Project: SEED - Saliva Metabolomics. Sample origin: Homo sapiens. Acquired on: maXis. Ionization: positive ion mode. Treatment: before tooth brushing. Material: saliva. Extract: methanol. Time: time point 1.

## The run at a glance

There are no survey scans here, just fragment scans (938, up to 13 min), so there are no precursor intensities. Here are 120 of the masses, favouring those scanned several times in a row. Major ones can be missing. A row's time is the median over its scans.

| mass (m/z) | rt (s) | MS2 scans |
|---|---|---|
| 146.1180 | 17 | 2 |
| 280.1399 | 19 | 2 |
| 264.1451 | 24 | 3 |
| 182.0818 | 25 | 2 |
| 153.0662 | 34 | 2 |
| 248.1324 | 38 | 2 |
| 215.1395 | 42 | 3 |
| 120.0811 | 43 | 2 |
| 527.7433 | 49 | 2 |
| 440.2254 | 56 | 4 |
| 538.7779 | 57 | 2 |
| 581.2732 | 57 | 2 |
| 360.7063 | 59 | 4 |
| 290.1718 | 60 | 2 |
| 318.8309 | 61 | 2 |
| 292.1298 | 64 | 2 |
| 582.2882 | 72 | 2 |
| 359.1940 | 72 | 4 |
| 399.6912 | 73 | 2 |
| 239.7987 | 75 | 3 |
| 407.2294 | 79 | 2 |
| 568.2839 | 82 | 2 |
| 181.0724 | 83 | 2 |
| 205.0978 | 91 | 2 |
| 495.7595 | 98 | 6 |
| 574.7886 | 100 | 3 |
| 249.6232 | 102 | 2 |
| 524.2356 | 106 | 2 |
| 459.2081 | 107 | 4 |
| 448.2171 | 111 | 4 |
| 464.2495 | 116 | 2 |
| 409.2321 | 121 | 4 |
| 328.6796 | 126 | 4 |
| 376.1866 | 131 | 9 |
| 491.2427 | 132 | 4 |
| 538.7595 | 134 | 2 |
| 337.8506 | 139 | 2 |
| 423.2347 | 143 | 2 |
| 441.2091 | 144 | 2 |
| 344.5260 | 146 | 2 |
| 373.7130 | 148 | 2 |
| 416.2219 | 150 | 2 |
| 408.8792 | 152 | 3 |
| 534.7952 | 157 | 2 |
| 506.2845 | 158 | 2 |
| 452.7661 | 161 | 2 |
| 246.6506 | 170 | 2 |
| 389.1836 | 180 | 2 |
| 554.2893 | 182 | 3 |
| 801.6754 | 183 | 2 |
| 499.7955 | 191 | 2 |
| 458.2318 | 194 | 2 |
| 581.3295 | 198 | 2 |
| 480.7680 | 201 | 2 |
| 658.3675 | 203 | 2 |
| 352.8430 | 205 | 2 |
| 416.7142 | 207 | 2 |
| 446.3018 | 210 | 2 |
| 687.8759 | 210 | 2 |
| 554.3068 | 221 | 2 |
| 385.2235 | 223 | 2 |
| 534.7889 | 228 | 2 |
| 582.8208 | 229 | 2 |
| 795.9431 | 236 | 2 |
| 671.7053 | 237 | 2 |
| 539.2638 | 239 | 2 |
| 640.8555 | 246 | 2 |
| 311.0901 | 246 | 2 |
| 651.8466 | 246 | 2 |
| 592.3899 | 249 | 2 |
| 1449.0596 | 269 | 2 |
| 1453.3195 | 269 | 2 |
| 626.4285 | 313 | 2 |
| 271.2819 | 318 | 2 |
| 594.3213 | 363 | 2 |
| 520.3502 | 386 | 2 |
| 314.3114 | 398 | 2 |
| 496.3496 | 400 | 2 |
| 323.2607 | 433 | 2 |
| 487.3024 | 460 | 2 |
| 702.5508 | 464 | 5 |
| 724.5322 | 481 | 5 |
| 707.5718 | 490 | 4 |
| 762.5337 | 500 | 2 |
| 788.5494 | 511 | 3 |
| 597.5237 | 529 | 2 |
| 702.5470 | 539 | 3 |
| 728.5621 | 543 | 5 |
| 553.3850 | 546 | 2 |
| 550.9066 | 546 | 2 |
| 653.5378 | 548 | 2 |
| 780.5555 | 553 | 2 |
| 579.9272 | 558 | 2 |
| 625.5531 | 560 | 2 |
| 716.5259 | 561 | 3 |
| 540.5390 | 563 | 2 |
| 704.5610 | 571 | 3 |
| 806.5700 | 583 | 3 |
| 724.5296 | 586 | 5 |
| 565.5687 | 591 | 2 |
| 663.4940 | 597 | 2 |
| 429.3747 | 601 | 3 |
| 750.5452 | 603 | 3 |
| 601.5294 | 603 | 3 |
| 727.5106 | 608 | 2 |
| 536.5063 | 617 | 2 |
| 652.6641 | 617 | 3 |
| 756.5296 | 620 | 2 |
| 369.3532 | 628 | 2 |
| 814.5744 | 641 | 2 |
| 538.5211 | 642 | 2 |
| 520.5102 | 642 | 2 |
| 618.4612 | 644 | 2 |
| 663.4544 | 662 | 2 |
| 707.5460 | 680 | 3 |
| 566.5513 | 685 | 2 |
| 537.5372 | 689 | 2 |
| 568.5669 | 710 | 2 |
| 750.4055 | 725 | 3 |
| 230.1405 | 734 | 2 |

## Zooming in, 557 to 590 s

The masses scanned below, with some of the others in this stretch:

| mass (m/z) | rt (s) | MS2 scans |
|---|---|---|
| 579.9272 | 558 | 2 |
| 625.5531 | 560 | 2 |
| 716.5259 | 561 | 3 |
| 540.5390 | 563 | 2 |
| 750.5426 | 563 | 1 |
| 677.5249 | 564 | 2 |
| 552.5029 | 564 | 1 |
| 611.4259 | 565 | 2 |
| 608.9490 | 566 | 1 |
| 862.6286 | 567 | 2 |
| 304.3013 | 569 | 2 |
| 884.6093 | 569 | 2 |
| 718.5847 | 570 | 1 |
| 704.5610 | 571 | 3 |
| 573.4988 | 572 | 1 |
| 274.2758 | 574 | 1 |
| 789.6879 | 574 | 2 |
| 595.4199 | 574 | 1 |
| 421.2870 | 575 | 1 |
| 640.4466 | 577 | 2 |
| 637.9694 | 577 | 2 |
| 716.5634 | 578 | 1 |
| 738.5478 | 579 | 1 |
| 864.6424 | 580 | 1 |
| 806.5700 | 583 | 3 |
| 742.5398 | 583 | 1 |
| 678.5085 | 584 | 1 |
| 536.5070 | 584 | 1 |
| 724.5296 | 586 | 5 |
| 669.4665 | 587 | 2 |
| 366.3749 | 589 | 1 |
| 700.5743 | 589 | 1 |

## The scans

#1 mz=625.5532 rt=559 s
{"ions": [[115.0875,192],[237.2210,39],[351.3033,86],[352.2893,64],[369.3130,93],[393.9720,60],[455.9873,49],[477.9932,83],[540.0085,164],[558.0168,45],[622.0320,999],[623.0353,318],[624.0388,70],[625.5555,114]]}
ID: The ion is C37H73N2O5+. Much of the strong signal is not assigned to this ion.

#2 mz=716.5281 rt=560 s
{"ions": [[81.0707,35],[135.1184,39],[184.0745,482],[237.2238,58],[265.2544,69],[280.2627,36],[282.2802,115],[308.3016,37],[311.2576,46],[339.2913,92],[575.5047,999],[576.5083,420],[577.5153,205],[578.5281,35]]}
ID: The ion is C39H75NO8P+. Confidence 1.00. Likely class: Glycerophospholipids.
Annotated peaks: m/z 184.0745 C5H15NO4P+ | m/z 265.2544 C18H33O+ | m/z 282.2802 C18H36NO+ | m/z 339.2913 C21H39O3+ | m/z 575.5047 C37H67O4+

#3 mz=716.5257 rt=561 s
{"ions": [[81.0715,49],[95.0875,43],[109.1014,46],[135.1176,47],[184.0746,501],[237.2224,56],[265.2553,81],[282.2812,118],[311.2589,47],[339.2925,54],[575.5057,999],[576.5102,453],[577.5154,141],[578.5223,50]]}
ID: The ion is C39H75NO8P+. Confidence 1.00.
Annotated peaks: m/z 109.1014 C8H13+ | m/z 135.1176 C10H15+ | m/z 184.0746 C5H15NO4P+ | m/z 237.2224 C16H29O+ | m/z 282.2812 C18H36NO+ | m/z 311.2589 C19H35O3+ | m/z 575.5057 C37H67O4+

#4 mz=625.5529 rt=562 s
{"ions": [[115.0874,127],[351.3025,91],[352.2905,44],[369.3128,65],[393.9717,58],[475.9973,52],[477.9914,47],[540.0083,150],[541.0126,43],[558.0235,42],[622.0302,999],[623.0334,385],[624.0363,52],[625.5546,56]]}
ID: The ion is C37H73N2O5+. Much of the strong signal is not assigned to this ion.

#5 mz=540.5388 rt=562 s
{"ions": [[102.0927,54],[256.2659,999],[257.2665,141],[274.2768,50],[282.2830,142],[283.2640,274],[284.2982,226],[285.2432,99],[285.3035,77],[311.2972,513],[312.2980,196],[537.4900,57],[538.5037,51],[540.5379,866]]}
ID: Best ion formula, uncertain: C34H70NO3+. A better scan would help confirm this.

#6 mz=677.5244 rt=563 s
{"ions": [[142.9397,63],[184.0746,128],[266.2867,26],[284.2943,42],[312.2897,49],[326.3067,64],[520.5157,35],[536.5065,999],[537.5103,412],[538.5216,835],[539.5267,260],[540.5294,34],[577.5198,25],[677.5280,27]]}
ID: Best ion formula, uncertain: C36H74N2O7P+. Confidence 0.61.
Annotated peaks: m/z 184.0746 C5H15NO4P+ | m/z 312.2897 C19H38NO2+ | m/z 326.3067 C20H40NO2+ | m/z 536.5065 C34H66NO3+ | m/z 538.5216 C34H68NO3+ | m/z 677.5280 C36H74N2O7P+ (precursor)

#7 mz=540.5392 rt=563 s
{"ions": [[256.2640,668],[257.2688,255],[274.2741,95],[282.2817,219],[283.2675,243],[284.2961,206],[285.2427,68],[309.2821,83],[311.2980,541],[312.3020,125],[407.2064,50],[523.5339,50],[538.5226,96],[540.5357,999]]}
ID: Best ion formula, uncertain: C34H70NO3+. A better scan would help confirm this.

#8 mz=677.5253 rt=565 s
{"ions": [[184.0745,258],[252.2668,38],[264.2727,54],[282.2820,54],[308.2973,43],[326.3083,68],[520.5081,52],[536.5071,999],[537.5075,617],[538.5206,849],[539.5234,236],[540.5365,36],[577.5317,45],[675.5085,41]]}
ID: Best ion formula, uncertain: C36H74N2O7P+. Confidence 0.61.
Annotated peaks: m/z 184.0745 C5H15NO4P+ | m/z 308.2973 C20H38NO+ | m/z 536.5071 C34H66NO3+ | m/z 538.5206 C34H68NO3+

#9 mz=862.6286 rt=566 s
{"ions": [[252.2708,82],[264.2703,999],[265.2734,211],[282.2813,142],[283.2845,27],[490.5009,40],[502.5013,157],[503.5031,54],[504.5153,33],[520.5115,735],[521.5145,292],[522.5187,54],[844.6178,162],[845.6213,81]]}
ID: [M+H]+ of Hex2Cer 18:1;O2/16:0, C46H87NO13; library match, given at the level the spectrum supports. Double-bond positions are not determined.
Annotated peaks: m/z 264.2703 C18H34N+ | m/z 282.2813 C18H36NO+ | m/z 490.5009 C33H64NO+ | m/z 502.5013 C34H64NO+ | m/z 504.5153 C34H66NO+ | m/z 520.5115 C34H66NO2+ | m/z 844.6178 C46H86NO12+ (H2O lost)

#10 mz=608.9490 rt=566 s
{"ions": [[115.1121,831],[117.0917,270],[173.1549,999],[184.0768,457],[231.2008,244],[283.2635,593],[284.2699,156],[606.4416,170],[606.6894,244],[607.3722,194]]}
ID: Low-mass fragments fit 173.1549 C10H21O2+, 117.0917 C6H13O2+, 115.1121 C7H15O+. No formula scored well. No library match.

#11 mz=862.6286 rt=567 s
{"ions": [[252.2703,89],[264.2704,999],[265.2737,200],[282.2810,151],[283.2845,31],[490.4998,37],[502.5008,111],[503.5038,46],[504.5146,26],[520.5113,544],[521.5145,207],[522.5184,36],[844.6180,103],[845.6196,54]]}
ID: Hex2Cer 18:1;O2/16:0, C46H87NO13, [M+H]+ (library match). Double-bond positions are not determined.
Annotated peaks: m/z 252.2703 C17H34N+ | m/z 264.2704 C18H34N+ | m/z 282.2810 C18H36NO+ | m/z 490.4998 C33H64NO+ | m/z 502.5008 C34H64NO+ | m/z 504.5146 C34H66NO+ | m/z 520.5113 C34H66NO2+ | m/z 844.6180 C46H86NO12+ (H2O lost)

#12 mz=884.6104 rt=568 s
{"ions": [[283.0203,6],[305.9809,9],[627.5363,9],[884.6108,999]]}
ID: Comes out with scan 9, and together they fit one molecule, C46H87NO13, as [M+H]+ there and [M+Na]+ here. The ion is then C46H87NNaO13+.

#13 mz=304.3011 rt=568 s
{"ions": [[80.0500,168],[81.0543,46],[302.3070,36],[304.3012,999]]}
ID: The ion is C21H38N+. Confidence 1.00.
Annotated peaks: m/z 80.0500 C5H6N+ | m/z 304.3012 C21H38N+ (precursor)

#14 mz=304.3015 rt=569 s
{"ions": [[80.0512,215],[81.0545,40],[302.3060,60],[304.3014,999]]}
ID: Best ion formula, uncertain: C21H38N+.

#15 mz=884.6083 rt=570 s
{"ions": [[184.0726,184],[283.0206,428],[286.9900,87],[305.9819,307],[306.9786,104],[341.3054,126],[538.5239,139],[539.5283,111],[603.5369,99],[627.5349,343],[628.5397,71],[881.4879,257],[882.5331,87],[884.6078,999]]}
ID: Elutes with scan 9, and together they fit one molecule, C46H87NO13, as [M+H]+ there and [M+Na]+ here. From this scan alone: Best ion formula, uncertain: C48H87NO11P+. A better scan would help confirm this. Confidence 0.70.
Annotated peaks: m/z 341.3054 C21H41O3+ | m/z 538.5239 C34H68NO3+ | m/z 603.5369 C39H71O4+ | m/z 627.5349 C41H71O4+ | m/z 884.6078 C48H87NO11P+ (precursor)

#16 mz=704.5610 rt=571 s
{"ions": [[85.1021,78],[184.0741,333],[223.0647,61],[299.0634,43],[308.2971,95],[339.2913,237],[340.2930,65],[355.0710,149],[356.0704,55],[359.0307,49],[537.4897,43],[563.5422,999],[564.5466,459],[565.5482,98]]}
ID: The ion is C39H79NO7P+. Confidence 0.99.
Annotated peaks: m/z 85.1021 C6H13+ | m/z 184.0741 C5H15NO4P+ | m/z 308.2971 C20H38NO+ | m/z 339.2913 C21H39O3+ | m/z 537.4897 C34H65O4+ | m/z 563.5422 C37H71O3+

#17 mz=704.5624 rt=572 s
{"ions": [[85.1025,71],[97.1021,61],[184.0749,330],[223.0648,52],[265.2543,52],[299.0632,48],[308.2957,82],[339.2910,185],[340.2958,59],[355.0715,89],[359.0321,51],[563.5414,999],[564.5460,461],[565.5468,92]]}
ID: The ion is C39H79NO7P+. Confidence 0.99.
Annotated peaks: m/z 97.1021 C7H13+ | m/z 184.0749 C5H15NO4P+ | m/z 265.2543 C18H33O+ | m/z 308.2957 C20H38NO+ | m/z 339.2910 C21H39O3+ | m/z 563.5414 C37H71O3+

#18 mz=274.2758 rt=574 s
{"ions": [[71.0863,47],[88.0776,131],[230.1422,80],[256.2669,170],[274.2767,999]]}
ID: Best ion formula, uncertain: C16H36NO2+.

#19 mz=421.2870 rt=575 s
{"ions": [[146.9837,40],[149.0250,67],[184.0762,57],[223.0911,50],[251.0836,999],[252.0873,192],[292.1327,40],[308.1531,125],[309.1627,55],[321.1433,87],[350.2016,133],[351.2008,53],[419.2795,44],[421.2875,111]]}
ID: C27H37N2O2+; most likely C27H36N2O2 as [M+H]+. No structure assigned. A better scan would help confirm this. Confidence 0.90.
Chance of each structure for C27H36N2O2 [M+H]+: 1-(2-ethylhexylamino)-4-(pentylamino)anthracene-9,10-dione, CCCCCNc1ccc(NCC(CC)CCCC)c2c1C(=O)c1ccccc1C2=O: 0.09 | CCCCCCCCNc1ccc(NCCCCC)c2c1C(=O)c1ccccc1C2=O (in silico): 0.08 | CCCCC(CC)CNc1ccc(NCCC(C)C)c2c1C(=O)c1ccccc1C2=O: 0.08 | not listed: 0.75
Annotated peaks: m/z 184.0762 C12H10NO+ | m/z 251.0836 C15H11N2O2+ | m/z 308.1531 C19H20N2O2+• | m/z 350.2016 C22H26N2O2+• | m/z 421.2875 C27H37N2O2+ (precursor)

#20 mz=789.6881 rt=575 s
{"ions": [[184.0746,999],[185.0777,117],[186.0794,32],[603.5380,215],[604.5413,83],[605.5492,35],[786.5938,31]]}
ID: Fragments are those of a sphingomyelin. Mass fits SM 40:0;O2, C45H93N2O6P, as [M+H]+.
Annotated peaks: m/z 184.0746 C5H15NO4P+

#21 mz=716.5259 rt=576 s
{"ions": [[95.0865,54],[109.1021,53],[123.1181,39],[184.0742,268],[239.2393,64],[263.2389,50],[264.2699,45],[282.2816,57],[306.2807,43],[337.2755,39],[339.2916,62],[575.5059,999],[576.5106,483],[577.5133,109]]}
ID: The ion is C39H75NO8P+. Confidence 1.00.
Annotated peaks: m/z 95.0865 C7H11+ | m/z 109.1021 C8H13+ | m/z 184.0742 C5H15NO4P+ | m/z 263.2389 C18H31O+ | m/z 264.2699 C18H34N+ | m/z 306.2807 C20H36NO+ | m/z 339.2916 C21H39O3+ | m/z 575.5059 C37H67O4+

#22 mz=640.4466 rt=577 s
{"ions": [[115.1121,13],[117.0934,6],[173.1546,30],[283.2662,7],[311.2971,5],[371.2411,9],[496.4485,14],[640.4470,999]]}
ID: Low-mass fragments fit 173.1546 C10H21O2+, 115.1121 C7H15O+. No formula scored well. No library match.

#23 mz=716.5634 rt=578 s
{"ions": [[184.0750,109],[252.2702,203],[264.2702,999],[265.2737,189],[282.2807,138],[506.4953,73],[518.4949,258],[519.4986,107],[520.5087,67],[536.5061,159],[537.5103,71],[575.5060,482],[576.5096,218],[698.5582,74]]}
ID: Best ion formula, uncertain: C40H79NO7P+. Confidence 0.84. Likely class: Glycerophospholipids. A better scan would help confirm this.
Annotated peaks: m/z 184.0750 C5H15NO4P+ | m/z 252.2702 C17H34N+ | m/z 264.2702 C18H34N+ | m/z 282.2807 C18H36NO+ | m/z 506.4953 C33H64NO2+ | m/z 518.4949 C34H64NO2+ | m/z 520.5087 C34H66NO2+ | m/z 536.5061 C34H66NO3+ | m/z 575.5060 C37H67O4+

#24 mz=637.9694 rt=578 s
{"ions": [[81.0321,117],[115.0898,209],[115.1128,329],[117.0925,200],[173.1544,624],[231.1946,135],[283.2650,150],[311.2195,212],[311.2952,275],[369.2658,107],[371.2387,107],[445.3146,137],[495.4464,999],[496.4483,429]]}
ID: Low-mass fragments fit 173.1544 C10H21O2+, 115.1128 C7H15O+. No formula scored well. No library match.

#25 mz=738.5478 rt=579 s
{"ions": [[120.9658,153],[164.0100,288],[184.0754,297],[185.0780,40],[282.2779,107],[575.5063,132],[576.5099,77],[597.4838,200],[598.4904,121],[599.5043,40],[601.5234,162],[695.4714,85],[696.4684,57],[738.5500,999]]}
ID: The ion is C42H77NO7P+. A better scan would help confirm this.

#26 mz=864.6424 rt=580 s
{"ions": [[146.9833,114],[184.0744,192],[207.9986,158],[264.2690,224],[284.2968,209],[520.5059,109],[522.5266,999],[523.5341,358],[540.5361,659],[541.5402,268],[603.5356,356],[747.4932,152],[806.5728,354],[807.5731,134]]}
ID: C46H90NO13+; most likely C46H89NO13 as [M+H]+. No structure assigned. Confidence 0.76.
Annotated peaks: m/z 264.2690 C18H34N+ | m/z 284.2968 C18H38NO+ | m/z 522.5266 C34H68NO2+ | m/z 540.5361 C34H70NO3+

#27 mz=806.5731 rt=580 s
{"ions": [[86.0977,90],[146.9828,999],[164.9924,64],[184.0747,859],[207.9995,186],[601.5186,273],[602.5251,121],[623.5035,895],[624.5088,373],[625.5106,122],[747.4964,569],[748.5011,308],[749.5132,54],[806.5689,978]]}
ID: The ion is C46H81NO8P+. Confidence 0.95. Likely class: Glycerophospholipids.
Annotated peaks: m/z 86.0977 C5H12N+ | m/z 184.0747 C5H15NO4P+ | m/z 601.5186 C39H69O4+ | m/z 747.4964 C43H72O8P+ (C3H9N lost) | m/z 749.5132 C43H74O8P+ (C3H7N lost) | m/z 806.5689 C46H81NO8P+ (precursor)

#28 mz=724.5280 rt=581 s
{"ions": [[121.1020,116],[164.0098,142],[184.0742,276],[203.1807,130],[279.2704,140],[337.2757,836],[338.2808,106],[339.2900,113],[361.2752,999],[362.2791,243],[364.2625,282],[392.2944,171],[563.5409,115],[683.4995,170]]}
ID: The ion is C41H75NO7P+. Confidence 1.00.
Annotated peaks: m/z 121.1020 C9H13+ | m/z 184.0742 C5H15NO4P+ | m/z 203.1807 C15H23+ | m/z 279.2704 C19H35O+ | m/z 337.2757 C21H37O3+ | m/z 339.2900 C21H39O3+ | m/z 361.2752 C23H37O3+ | m/z 364.2625 C18H39NO4P+ | m/z 392.2944 C20H43NO4P+ | m/z 563.5409 C37H71O3+

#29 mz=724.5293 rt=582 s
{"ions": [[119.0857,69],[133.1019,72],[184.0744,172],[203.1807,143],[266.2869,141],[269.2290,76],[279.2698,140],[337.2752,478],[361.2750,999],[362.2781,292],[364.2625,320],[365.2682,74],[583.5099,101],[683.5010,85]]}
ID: The ion is C41H75NO7P+. Confidence 1.00.
Annotated peaks: m/z 119.0857 C9H11+ | m/z 133.1019 C10H13+ | m/z 184.0744 C5H15NO4P+ | m/z 203.1807 C15H23+ | m/z 279.2698 C19H35O+ | m/z 337.2752 C21H37O3+ | m/z 361.2750 C23H37O3+ | m/z 364.2625 C18H39NO4P+ | m/z 583.5099 C39H67O3+ | m/z 683.5010 C39H72O7P+ (C2H3N lost)

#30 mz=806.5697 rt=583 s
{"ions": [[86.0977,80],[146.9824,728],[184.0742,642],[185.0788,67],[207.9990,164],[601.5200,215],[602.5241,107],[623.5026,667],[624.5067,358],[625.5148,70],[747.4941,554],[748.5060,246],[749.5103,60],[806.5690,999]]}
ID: The ion is C46H81NO8P+. Confidence 0.95.
Annotated peaks: m/z 86.0977 C5H12N+ | m/z 184.0742 C5H15NO4P+ | m/z 601.5200 C39H69O4+ | m/z 623.5026 C34H72O7P+ | m/z 748.5060 C43H73O8P+• | m/z 806.5690 C46H81NO8P+ (precursor)

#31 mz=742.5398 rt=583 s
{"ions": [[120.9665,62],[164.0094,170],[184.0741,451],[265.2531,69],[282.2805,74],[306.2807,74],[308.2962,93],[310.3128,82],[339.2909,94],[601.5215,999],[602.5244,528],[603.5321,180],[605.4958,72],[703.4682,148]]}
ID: The ion is C41H77NO8P+. Confidence 0.99.
Annotated peaks: m/z 184.0741 C5H15NO4P+ | m/z 265.2531 C18H33O+ | m/z 282.2805 C18H36NO+ | m/z 306.2807 C20H36NO+ | m/z 308.2962 C20H38NO+ | m/z 310.3128 C20H40NO+ | m/z 339.2909 C21H39O3+ | m/z 601.5215 C39H69O4+

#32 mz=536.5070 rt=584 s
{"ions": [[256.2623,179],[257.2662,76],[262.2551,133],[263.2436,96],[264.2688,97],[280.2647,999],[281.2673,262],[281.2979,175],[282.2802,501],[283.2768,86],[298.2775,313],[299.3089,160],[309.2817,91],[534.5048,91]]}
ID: A weak lead: Cer 34:2;O2, C34H65NO3, [M+H]+. A better scan would help confirm this. Confidence 0.54.
Annotated peaks: m/z 262.2551 C18H32N+ | m/z 264.2688 C18H34N+ | m/z 280.2647 C18H34NO+ | m/z 282.2802 C18H36NO+

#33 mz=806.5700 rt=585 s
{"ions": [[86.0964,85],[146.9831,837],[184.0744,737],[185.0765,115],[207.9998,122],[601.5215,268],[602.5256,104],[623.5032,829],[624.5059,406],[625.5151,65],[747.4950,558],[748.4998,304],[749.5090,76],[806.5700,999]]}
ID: Best ion formula, uncertain: C46H81NO8P+. A better scan would help confirm this. Confidence 0.77.
Annotated peaks: m/z 86.0964 C5H12N+ | m/z 184.0744 C5H15NO4P+ | m/z 601.5215 C39H69O4+ | m/z 806.5700 C46H81NO8P+ (precursor)

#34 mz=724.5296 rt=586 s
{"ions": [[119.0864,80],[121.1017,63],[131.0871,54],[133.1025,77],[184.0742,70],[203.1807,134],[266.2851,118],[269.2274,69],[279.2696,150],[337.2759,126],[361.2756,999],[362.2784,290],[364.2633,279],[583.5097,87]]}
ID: The ion is C41H75NO7P+. Confidence 1.00.
Annotated peaks: m/z 119.0864 C9H11+ | m/z 121.1017 C9H13+ | m/z 133.1025 C10H13+ | m/z 184.0742 C5H15NO4P+ | m/z 203.1807 C15H23+ | m/z 266.2851 C18H36N+ | m/z 269.2274 C20H29+ | m/z 279.2696 C19H35O+ | m/z 337.2759 C21H37O3+ | m/z 361.2756 C23H37O3+ | m/z 583.5097 C39H67O3+

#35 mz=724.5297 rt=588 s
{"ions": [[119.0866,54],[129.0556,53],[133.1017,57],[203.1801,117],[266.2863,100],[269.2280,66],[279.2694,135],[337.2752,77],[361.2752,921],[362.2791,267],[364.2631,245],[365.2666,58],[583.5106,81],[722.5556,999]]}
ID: The ion is C41H75NO7P+. Confidence 0.99.
Annotated peaks: m/z 119.0866 C9H11+ | m/z 129.0556 C6H9O3+ | m/z 133.1017 C10H13+ | m/z 203.1801 C15H23+ | m/z 266.2863 C18H36N+ | m/z 269.2280 C20H29+ | m/z 279.2694 C19H35O+ | m/z 337.2752 C21H37O3+ | m/z 361.2752 C23H37O3+ | m/z 364.2631 C18H39NO4P+ | m/z 583.5106 C39H67O3+

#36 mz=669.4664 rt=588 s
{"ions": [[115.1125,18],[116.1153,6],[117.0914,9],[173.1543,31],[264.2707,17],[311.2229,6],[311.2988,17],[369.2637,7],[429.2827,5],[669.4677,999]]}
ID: Low-mass fragments fit 173.1543 C10H21O2+, 117.0914 C6H13O2+, 115.1125 C7H15O+. No formula scored well. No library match.

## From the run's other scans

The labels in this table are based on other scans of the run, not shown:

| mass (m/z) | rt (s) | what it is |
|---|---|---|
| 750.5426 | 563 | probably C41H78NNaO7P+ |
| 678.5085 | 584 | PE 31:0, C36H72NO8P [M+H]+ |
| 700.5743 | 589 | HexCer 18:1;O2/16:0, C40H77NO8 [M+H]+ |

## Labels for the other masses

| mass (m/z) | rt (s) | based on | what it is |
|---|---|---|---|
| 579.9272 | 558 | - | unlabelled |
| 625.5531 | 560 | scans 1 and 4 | probably C37H73N2O5+ (the spectrum may be mixed) |
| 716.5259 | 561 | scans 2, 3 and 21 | C39H75NO8P+ |
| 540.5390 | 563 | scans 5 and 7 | tentatively C34H70NO3+ |
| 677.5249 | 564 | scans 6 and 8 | tentatively C36H74N2O7P+ |
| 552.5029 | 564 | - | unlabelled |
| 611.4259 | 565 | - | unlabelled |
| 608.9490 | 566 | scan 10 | unlabelled |
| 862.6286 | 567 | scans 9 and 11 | putatively Hex2Cer 18:1;O2/16:0, C46H87NO13 [M+H]+ |
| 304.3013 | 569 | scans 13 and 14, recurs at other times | C21H38N+ (perhaps background, or a peak's tail) |
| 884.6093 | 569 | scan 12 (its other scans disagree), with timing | probably [M+Na]+ of the molecule that gives 862.6286 (putatively Hex2Cer 18:1;O2/16:0) |
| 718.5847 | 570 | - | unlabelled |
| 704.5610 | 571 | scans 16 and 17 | C39H79NO7P+ |
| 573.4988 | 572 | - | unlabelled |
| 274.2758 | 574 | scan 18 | tentatively C16H36NO2+ |
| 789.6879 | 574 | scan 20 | SM 40:0;O2, C45H93N2O6P [M+H]+ |
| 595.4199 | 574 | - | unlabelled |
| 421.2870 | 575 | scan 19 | probably C27H36N2O2 [M+H]+ |
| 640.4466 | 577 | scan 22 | unlabelled |
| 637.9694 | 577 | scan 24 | unlabelled |
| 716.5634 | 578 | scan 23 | tentatively C40H79NO7P+ |
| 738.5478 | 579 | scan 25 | probably C42H77NO7P+ |
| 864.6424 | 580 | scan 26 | probably C46H89NO13 [M+H]+ |
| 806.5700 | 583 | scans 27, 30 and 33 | C46H81NO8P+ |
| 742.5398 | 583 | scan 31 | C41H77NO8P+ |
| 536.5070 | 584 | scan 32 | tentatively Cer 34:2;O2, C34H65NO3 [M+H]+ |
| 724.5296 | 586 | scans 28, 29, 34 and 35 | C41H75NO7P+ |
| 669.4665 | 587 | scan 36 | unlabelled |
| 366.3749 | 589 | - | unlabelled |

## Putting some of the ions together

- At 567 s, 2 masses probably come from one molecule, putatively Hex2Cer 18:1;O2/16:0 (C46H87NO13): 862.6286 [M+H]+ and 884.6093 [M+Na]+.